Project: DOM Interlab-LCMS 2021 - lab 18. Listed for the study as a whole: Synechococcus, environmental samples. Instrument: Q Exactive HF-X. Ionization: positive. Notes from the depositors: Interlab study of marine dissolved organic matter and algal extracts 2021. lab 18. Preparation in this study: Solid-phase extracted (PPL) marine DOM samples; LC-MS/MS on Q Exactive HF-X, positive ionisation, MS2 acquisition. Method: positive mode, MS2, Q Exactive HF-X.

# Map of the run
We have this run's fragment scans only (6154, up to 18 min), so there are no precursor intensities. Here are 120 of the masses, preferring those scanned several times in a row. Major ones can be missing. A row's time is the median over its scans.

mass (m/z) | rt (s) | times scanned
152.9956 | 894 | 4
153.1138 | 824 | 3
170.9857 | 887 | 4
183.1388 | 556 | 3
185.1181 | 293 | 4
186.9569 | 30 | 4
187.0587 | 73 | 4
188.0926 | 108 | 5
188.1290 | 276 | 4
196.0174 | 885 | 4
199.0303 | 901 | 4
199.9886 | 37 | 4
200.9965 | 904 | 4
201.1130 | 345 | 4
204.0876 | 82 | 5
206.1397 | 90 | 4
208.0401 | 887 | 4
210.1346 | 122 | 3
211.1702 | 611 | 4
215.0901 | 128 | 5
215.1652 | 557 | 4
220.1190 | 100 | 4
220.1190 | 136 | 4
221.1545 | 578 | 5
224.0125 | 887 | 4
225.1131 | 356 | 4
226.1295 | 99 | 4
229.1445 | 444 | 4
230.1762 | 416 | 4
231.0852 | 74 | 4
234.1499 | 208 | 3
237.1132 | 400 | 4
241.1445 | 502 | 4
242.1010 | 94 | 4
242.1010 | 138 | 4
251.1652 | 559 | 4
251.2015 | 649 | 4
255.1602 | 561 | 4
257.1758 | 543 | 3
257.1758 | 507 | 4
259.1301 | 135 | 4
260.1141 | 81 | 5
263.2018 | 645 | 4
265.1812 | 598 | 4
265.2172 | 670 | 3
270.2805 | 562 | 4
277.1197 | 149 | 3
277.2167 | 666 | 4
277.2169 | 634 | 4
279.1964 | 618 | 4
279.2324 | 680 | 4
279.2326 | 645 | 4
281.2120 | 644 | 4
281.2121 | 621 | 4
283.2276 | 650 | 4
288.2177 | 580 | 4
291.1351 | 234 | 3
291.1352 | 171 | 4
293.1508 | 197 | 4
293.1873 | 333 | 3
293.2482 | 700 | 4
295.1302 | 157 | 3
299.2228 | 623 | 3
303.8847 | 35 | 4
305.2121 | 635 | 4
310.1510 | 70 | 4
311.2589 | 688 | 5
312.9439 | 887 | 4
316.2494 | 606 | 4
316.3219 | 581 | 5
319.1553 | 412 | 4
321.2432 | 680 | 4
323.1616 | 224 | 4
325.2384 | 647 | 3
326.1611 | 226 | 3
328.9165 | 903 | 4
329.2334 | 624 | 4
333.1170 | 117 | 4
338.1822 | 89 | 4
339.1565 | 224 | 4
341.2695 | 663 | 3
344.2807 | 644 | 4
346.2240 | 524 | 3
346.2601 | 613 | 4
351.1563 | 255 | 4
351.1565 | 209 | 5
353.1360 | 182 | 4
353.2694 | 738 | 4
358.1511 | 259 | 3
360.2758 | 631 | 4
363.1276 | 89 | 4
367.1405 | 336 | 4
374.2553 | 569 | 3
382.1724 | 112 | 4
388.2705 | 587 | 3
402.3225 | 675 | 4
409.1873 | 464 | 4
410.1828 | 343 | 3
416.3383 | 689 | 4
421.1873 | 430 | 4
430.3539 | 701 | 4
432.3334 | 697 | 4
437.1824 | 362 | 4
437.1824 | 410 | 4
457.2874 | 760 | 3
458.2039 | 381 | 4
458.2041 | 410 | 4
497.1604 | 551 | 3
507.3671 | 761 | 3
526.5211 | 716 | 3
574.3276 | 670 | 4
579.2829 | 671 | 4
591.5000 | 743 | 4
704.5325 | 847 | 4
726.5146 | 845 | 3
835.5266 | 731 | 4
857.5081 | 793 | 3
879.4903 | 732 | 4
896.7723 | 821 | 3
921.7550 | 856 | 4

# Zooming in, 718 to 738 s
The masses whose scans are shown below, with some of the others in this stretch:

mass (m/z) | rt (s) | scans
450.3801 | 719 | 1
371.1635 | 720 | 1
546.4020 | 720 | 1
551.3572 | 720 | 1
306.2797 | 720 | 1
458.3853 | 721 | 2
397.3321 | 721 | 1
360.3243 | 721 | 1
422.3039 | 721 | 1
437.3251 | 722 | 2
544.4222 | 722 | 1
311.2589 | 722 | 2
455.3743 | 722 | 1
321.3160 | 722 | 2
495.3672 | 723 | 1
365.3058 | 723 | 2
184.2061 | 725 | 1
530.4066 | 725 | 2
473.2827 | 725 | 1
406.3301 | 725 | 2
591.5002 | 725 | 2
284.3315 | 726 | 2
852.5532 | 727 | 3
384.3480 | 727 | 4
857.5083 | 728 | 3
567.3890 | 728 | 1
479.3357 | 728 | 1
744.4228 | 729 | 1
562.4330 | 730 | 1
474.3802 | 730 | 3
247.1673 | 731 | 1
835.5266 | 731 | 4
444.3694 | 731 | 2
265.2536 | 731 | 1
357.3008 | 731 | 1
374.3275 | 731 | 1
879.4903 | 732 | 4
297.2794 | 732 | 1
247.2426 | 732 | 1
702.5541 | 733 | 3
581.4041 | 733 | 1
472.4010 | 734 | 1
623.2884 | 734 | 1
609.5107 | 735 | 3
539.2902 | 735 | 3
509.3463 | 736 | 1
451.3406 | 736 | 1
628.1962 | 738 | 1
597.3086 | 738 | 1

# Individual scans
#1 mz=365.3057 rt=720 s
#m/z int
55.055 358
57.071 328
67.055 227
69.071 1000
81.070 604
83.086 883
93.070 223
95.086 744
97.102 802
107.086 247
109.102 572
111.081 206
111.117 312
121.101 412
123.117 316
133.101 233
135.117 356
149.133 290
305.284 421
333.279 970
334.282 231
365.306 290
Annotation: A weak lead: FA 22:2;O2 methyl ester, C23H42O4, [M+H-H2O]+. (p = 0.53).
Peaks: m/z 365.306 precursor | m/z 333.279 C22H37O2+ loss of CH4O | m/z 305.284 C21H37O+ loss of C2H4O2 | m/z 149.133 C11H17+ | m/z 135.117 C10H15+ | m/z 133.101 C10H13+ | m/z 123.117 C9H15+ | m/z 111.117 C8H15+ | m/z 111.081 C7H11O+ | m/z 109.102 C8H13+ | m/z 107.086 C8H11+ | m/z 97.102 C7H13+ | m/z 95.086 C7H11+ | m/z 93.070 C7H9+ | m/z 83.086 C6H11+ | m/z 81.070 C6H9+ | m/z 69.071 C5H9+ | m/z 67.055 C5H7+ | m/z 57.071 C4H9+ | m/z 55.055 C4H7+

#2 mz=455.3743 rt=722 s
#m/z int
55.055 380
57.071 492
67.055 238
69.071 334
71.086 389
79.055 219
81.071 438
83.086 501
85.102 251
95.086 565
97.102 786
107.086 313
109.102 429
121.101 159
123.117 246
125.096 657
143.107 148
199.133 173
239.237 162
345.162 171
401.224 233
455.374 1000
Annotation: Ion formula probably C27H51O5+. (p = 0.88).
Peaks: m/z 455.374 precursor | m/z 239.237 C16H31O+ | m/z 199.133 C11H19O3+ | m/z 143.107 C8H15O2+ | m/z 125.096 C8H13O+ | m/z 123.117 C9H15+ | m/z 109.102 C8H13+ | m/z 107.086 C8H11+ | m/z 97.102 C7H13+ | m/z 95.086 C7H11+ | m/z 85.102 C6H13+ | m/z 83.086 C6H11+ | m/z 81.071 C6H9+ | m/z 79.055 C6H7+ | m/z 71.086 C5H11+ | m/z 69.071 C5H9+ | m/z 67.055 C5H7+ | m/z 57.071 C4H9+ | m/z 55.055 C4H7+

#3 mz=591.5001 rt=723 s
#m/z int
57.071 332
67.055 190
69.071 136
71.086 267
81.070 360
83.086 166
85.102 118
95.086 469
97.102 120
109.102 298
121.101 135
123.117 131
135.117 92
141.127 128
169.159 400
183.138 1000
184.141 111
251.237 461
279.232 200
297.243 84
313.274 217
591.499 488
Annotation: Ion formula probably C37H67O5+.
Peaks: m/z 591.499 precursor | m/z 313.274 C19H37O3+ | m/z 297.243 C18H33O3+ | m/z 279.232 C18H31O2+ | m/z 251.237 C17H31O+ | m/z 183.138 C11H19O2+ | m/z 169.159 C11H21O+ | m/z 141.127 C9H17O+ | m/z 135.117 C10H15+ | m/z 123.117 C9H15+ | m/z 109.102 C8H13+ | m/z 97.102 C7H13+ | m/z 95.086 C7H11+ | m/z 85.102 C6H13+ | m/z 83.086 C6H11+ | m/z 81.070 C6H9+ | m/z 71.086 C5H11+ | m/z 69.071 C5H9+ | m/z 67.055 C5H7+ | m/z 57.071 C4H9+

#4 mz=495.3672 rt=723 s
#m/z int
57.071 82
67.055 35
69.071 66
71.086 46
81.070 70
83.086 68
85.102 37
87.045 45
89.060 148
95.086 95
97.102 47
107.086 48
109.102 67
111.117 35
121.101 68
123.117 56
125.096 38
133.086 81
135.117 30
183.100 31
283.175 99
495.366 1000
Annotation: Small ions: 135.117 C10H15+, 123.117 C9H15+, 111.117 C8H15+, 109.102 C8H13+, 107.086 C8H11+, 97.102 C7H13+, 95.086 C7H11+, 89.060 C4H9O2+, 87.045 C4H7O2+, 85.102 C6H13+, 83.086 C6H11+, 81.070 C6H9+, 71.086 C5H11+, 69.071 C5H9+, 67.055 C5H7+, 57.071 C4H9+. Commonly read as 89.060 (polyethylene glycol unit), though other structures fit.

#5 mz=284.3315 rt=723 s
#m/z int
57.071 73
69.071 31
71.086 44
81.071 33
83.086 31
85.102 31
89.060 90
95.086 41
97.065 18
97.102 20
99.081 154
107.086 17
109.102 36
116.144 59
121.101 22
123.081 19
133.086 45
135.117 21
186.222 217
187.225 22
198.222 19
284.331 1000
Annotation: Ion formula probably C19H42N+. This scan alone may not settle the call. (p = 0.75).
Peaks: m/z 284.331 precursor | m/z 198.222 C13H28N+ loss of C6H14 | m/z 186.222 C12H28N+ loss of C7H14 | m/z 116.144 C7H18N+ loss of C12H24 | m/z 97.102 C7H13+ | m/z 85.102 C6H13+ loss of C13H29N | m/z 83.086 C6H11+ | m/z 71.086 C5H11+ | m/z 69.071 C5H9+ | m/z 57.071 C4H9+

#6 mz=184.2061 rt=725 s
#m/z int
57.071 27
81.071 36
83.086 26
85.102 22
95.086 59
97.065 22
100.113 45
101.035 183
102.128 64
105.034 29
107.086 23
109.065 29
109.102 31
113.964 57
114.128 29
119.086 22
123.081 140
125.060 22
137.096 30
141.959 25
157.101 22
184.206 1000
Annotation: Ion formula probably C12H26N+.

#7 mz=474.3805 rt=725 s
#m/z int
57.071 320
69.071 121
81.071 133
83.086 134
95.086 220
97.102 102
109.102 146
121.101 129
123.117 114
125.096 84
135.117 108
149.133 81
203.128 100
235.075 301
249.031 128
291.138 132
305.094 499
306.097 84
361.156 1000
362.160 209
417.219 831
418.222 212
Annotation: The ion is C26H52NO6+. This scan alone may not settle the call. Some main peaks are unassigned, so the spectrum may be mixed.

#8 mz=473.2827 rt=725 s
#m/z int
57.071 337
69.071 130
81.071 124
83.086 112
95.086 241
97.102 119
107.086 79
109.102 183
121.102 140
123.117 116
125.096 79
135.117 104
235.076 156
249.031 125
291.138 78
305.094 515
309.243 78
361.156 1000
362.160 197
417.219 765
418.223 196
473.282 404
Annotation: C28H42O4P+; most likely C28H41O4P as [M+H]+. No structure assigned. (p = 0.82).
Peaks: m/z 473.282 precursor | m/z 417.219 C24H34O4P+ loss of C4H8 | m/z 361.156 C20H26O4P+ loss of C8H16 | m/z 305.094 C16H18O4P+ loss of C12H24 | m/z 249.031 C12H10O4P+ | m/z 135.117 C10H15+ | m/z 125.096 C8H13O+ | m/z 123.117 C9H15+ | m/z 109.102 C8H13+ | m/z 107.086 C8H11+ | m/z 97.102 C7H13+ | m/z 95.086 C7H11+ | m/z 83.086 C6H11+ | m/z 81.071 C6H9+ | m/z 69.071 C5H9+ | m/z 57.071 C4H9+
Possible structures for C28H41O4P [M+H]+ (probability): 0.11 CC(C)(C)c1cc2c(c(C(C)(C)C)c1)OP(=O)(O)Oc1c-2cc(C(C)(C)C)cc1C(C)(C)C | 0.89 other

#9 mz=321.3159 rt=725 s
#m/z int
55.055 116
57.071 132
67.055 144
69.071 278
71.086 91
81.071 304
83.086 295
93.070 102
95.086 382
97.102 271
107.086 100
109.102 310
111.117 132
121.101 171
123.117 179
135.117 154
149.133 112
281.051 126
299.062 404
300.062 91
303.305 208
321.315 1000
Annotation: Precursor loses H2O to 303.305. Small ions: 149.133 C11H17+, 135.117 C10H15+, 123.117 C9H15+, 111.117 C8H15+, 109.102 C8H13+, 107.086 C8H11+, 97.102 C7H13+, 95.086 C7H11+, 93.070 C7H9+, 83.086 C6H11+, 81.071 C6H9+, 71.086 C5H11+, 69.071 C5H9+, 67.055 C5H7+, 57.071 C4H9+, 55.055 C4H7+.

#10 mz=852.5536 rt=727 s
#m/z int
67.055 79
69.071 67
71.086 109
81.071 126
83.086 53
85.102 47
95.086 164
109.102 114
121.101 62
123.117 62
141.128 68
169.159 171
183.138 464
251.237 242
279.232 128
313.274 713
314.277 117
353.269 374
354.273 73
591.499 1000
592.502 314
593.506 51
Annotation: Small ions: 123.117 C9H15+, 109.102 C8H13+, 95.086 C7H11+, 83.086 C6H11+, 81.071 C6H9+, 71.086 C5H11+, 69.071 C5H9+, 67.055 C5H7+.

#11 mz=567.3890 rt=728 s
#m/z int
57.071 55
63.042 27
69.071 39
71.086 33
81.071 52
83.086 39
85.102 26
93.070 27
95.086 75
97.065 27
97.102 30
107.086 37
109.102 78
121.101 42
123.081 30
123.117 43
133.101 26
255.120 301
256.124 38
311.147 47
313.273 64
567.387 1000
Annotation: C30H56NaO8+; most likely C30H56O8 as [M+Na]+. No structure assigned. Another ion of the same compound would help confirm this. (p = 0.90).
Peaks: m/z 567.387 precursor | m/z 313.273 C19H37O3+ | m/z 311.147 C14H24NaO6+ | m/z 255.120 C11H20NaO5+ | m/z 133.101 C10H13+ | m/z 123.117 C9H15+ | m/z 123.081 C8H11O+ | m/z 109.102 C8H13+ | m/z 107.086 C8H11+ | m/z 97.102 C7H13+ | m/z 97.065 C6H9O+ | m/z 95.086 C7H11+ | m/z 93.070 C7H9+ | m/z 85.102 C6H13+ | m/z 83.086 C6H11+ | m/z 81.071 C6H9+ | m/z 71.086 C5H11+ | m/z 69.071 C5H9+ | m/z 57.071 C4H9+

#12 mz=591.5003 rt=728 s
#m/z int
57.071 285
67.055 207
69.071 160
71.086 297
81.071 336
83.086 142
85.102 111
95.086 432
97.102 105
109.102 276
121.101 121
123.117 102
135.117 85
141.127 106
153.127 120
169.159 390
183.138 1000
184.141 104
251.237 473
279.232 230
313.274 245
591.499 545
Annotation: Ion formula probably C37H67O5+.
Peaks: m/z 591.499 precursor | m/z 313.274 C19H37O3+ | m/z 279.232 C18H31O2+ | m/z 251.237 C17H31O+ | m/z 183.138 C11H19O2+ | m/z 169.159 C11H21O+ | m/z 153.127 C10H17O+ | m/z 141.127 C9H17O+ | m/z 135.117 C10H15+ | m/z 123.117 C9H15+ | m/z 109.102 C8H13+ | m/z 97.102 C7H13+ | m/z 95.086 C7H11+ | m/z 85.102 C6H13+ | m/z 83.086 C6H11+ | m/z 81.071 C6H9+ | m/z 71.086 C5H11+ | m/z 69.071 C5H9+ | m/z 67.055 C5H7+ | m/z 57.071 C4H9+

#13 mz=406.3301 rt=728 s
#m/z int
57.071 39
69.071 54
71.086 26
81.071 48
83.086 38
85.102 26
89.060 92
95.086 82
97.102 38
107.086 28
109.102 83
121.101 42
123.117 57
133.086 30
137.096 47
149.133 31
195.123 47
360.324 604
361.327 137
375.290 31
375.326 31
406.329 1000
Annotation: C23H45NNaO3+; most likely C23H45NO3 as [M+Na]+. No structure assigned. Another ion of the same compound would help confirm this. (p = 0.88).
Peaks: m/z 406.329 precursor | m/z 375.290 C22H40NaO3+ loss of CH5N | m/z 360.324 C22H43NNaO+ loss of CH2O2 | m/z 149.133 C11H17+ | m/z 137.096 C9H13O+ | m/z 123.117 C9H15+ | m/z 109.102 C8H13+ | m/z 107.086 C8H11+ | m/z 97.102 C7H13+ | m/z 95.086 C7H11+ | m/z 85.102 C6H13+ | m/z 83.086 C6H11+ | m/z 81.071 C6H9+ | m/z 71.086 C5H11+ | m/z 69.071 C5H9+ | m/z 57.071 C4H9+

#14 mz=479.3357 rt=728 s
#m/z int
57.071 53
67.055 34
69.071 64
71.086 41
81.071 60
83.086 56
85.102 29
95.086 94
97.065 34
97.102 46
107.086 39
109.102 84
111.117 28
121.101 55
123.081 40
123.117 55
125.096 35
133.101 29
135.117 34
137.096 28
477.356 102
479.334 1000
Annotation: Ion formula probably C26H48NaO6+. (p = 0.56).
Peaks: m/z 479.334 precursor | m/z 137.096 C9H13O+ | m/z 135.117 C10H15+ | m/z 133.101 C10H13+ | m/z 125.096 C8H13O+ | m/z 123.117 C9H15+ | m/z 123.081 C8H11O+ | m/z 111.117 C8H15+ | m/z 109.102 C8H13+ | m/z 107.086 C8H11+ | m/z 97.102 C7H13+ | m/z 97.065 C6H9O+ | m/z 95.086 C7H11+ | m/z 85.102 C6H13+ | m/z 83.086 C6H11+ | m/z 81.071 C6H9+ | m/z 71.086 C5H11+ | m/z 69.071 C5H9+ | m/z 67.055 C5H7+ | m/z 57.071 C4H9+

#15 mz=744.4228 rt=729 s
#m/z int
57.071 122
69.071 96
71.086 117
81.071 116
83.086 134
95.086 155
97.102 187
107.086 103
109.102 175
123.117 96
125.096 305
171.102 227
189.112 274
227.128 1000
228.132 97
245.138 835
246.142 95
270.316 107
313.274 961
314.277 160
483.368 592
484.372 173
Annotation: A weak lead: SQDG 25:1;O2, C34H62O14S, [M+NH4]+. (p = 0.88).
Peaks: m/z 313.274 C19H37O3+ | m/z 270.316 C18H40N+ | m/z 245.138 C12H21O5+ | m/z 227.128 C12H19O4+ | m/z 189.112 C9H17O4+ | m/z 171.102 C9H15O3+ | m/z 125.096 C8H13O+ | m/z 123.117 C9H15+ | m/z 109.102 C8H13+ | m/z 107.086 C8H11+ | m/z 97.102 C7H13+ | m/z 95.086 C7H11+ | m/z 83.086 C6H11+ | m/z 81.071 C6H9+ | m/z 71.086 C5H11+ | m/z 69.071 C5H9+ | m/z 57.071 C4H9+

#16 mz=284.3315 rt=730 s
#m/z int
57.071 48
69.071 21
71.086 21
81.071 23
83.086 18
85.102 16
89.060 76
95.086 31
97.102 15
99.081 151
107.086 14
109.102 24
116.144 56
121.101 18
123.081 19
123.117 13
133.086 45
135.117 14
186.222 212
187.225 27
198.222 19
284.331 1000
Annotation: Ion formula probably C19H42N+. This scan alone may not settle the call.

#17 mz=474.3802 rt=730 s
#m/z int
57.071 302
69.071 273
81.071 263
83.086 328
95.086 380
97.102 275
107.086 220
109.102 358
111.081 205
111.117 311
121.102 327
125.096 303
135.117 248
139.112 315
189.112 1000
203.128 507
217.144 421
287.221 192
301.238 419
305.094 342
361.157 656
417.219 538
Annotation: C26H52NO6+; most likely C26H48O6 as [M+NH4]+. No structure assigned. (p = 0.84).
Peaks: m/z 301.238 C17H33O4+ loss of C9H19NO2 | m/z 287.221 C16H31O4+ loss of C10H21NO2 | m/z 217.144 C11H21O4+ | m/z 203.128 C10H19O4+ | m/z 189.112 C9H17O4+ | m/z 139.112 C9H15O+ | m/z 135.117 C10H15+ | m/z 125.096 C8H13O+ | m/z 111.117 C8H15+ | m/z 111.081 C7H11O+ | m/z 109.102 C8H13+ | m/z 107.086 C8H11+ | m/z 97.102 C7H13+ | m/z 95.086 C7H11+ | m/z 83.086 C6H11+ | m/z 81.071 C6H9+ | m/z 69.071 C5H9+ | m/z 57.071 C4H9+

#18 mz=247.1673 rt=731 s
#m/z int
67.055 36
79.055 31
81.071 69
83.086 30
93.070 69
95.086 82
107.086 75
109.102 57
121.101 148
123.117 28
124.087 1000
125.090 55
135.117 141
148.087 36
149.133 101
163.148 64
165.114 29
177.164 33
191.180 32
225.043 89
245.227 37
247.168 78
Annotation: The ion is C12H19N6+. (p = 0.98).
Peaks: m/z 247.168 precursor | m/z 124.087 C6H10N3+ loss of C6H9N3 | m/z 109.102 C8H13+ loss of C4H6N6 | m/z 107.086 C8H11+ loss of C4H8N6 | m/z 95.086 C7H11+ loss of C5H8N6 | m/z 93.070 C7H9+ loss of C5H10N6 | m/z 81.071 C6H9+ loss of C6H10N6

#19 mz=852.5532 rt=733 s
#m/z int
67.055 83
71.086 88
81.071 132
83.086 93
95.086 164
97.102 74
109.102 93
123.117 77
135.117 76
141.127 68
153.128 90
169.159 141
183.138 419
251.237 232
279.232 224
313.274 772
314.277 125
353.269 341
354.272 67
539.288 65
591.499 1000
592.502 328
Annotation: Small ions: 135.117 C10H15+, 123.117 C9H15+, 109.102 C8H13+, 97.102 C7H13+, 95.086 C7H11+, 83.086 C6H11+, 81.071 C6H9+, 71.086 C5H11+, 67.055 C5H7+.

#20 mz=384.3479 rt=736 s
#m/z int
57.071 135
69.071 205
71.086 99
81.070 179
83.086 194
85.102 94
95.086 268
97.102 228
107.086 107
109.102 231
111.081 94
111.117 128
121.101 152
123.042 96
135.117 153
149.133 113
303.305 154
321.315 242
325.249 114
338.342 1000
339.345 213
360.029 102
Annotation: The ion is C23H46NO3+. (p = 0.99).
Peaks: m/z 338.342 C22H44NO+ loss of CH2O2 | m/z 321.315 C22H41O+ loss of CH5NO2 | m/z 303.305 C22H39+ | m/z 149.133 C11H17+ | m/z 135.117 C10H15+ | m/z 111.117 C8H15+ | m/z 111.081 C7H11O+ | m/z 109.102 C8H13+ | m/z 107.086 C8H11+ | m/z 97.102 C7H13+ | m/z 95.086 C7H11+ | m/z 85.102 C6H13+ | m/z 83.086 C6H11+ | m/z 81.070 C6H9+ | m/z 71.086 C5H11+ | m/z 69.071 C5H9+ | m/z 57.071 C4H9+

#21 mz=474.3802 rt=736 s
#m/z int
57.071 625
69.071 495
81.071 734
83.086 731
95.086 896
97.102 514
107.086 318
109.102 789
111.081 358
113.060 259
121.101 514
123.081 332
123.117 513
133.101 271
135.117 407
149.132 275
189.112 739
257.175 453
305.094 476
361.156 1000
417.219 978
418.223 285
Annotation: C26H52NO6+; most likely C26H48O6 as [M+NH4]+. No structure assigned. (p = 0.86).
Peaks: m/z 257.175 C14H25O4+ | m/z 189.112 C9H17O4+ | m/z 149.132 C11H17+ | m/z 135.117 C10H15+ | m/z 133.101 C10H13+ | m/z 123.117 C9H15+ | m/z 123.081 C8H11O+ | m/z 113.060 C6H9O2+ | m/z 111.081 C7H11O+ | m/z 109.102 C8H13+ | m/z 107.086 C8H11+ | m/z 97.102 C7H13+ | m/z 95.086 C7H11+ | m/z 83.086 C6H11+ | m/z 81.071 C6H9+ | m/z 69.071 C5H9+ | m/z 57.071 C4H9+

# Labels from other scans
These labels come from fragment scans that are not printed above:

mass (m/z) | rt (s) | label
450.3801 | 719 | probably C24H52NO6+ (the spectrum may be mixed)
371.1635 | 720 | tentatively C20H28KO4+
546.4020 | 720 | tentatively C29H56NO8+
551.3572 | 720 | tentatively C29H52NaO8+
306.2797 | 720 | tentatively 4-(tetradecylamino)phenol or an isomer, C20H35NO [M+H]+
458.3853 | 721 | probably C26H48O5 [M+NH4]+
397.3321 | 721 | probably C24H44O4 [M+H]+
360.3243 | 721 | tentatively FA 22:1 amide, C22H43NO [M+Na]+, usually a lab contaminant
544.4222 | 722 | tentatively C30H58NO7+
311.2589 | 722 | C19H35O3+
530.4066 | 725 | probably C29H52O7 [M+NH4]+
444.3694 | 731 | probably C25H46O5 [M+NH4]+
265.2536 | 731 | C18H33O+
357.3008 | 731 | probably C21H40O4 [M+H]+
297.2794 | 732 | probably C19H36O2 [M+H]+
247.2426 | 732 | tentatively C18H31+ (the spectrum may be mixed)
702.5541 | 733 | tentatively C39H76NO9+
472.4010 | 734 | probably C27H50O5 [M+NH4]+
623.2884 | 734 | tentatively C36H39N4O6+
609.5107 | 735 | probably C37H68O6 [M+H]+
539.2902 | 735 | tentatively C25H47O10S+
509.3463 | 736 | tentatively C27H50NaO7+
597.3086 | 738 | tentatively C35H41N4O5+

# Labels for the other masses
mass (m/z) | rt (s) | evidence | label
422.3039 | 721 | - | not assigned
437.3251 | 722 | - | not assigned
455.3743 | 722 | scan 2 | tentatively C27H51O5+
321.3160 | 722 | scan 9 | not assigned
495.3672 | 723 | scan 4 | not assigned
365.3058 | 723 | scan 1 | tentatively FA 22:2;O2 methyl ester, C23H42O4 [M+H-H2O]+
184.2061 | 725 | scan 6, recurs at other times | tentatively C12H26N+ (perhaps background, or a peak's tail)
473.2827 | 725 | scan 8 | probably C28H41O4P [M+H]+
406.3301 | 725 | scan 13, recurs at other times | probably C23H45NO3 [M+Na]+ (perhaps background, or a peak's tail)
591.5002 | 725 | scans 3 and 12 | tentatively C37H67O5+
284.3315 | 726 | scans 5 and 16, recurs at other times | tentatively C19H42N+ (perhaps background, or a peak's tail)
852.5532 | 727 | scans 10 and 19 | not assigned
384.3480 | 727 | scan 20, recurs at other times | C23H46NO3+ (perhaps background, or a peak's tail)
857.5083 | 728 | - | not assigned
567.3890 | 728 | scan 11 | probably C30H56O8 [M+Na]+
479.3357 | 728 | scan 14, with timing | probably [M+Na]+ of the molecule that gives 474.3802 (C26H48O6)
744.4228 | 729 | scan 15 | tentatively SQDG 25:1;O2, C34H62O14S [M+NH4]+
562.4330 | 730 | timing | probably [M+NH4]+ of the molecule that gives 567.3890 (C30H56O8)
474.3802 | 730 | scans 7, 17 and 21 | probably C26H48O6 [M+NH4]+
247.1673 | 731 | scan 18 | C12H19N6+
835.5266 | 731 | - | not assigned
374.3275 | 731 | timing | probably [M+NH4]+ of the molecule that gives 357.3008 (C21H40O4)
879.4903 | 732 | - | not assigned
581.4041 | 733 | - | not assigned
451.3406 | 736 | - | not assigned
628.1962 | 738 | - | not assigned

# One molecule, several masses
- At 728 s, 2 masses probably come from one molecule, C30H56O8: 567.3890 [M+Na]+ and 562.4330 [M+NH4]+.
- At 730 s, 2 masses probably come from one molecule, C26H48O6: 474.3802 [M+NH4]+ and 479.3357 [M+Na]+.
- At 731 s, 2 masses probably come from one molecule, C21H40O4: 357.3008 [M+H]+ and 374.3275 [M+NH4]+.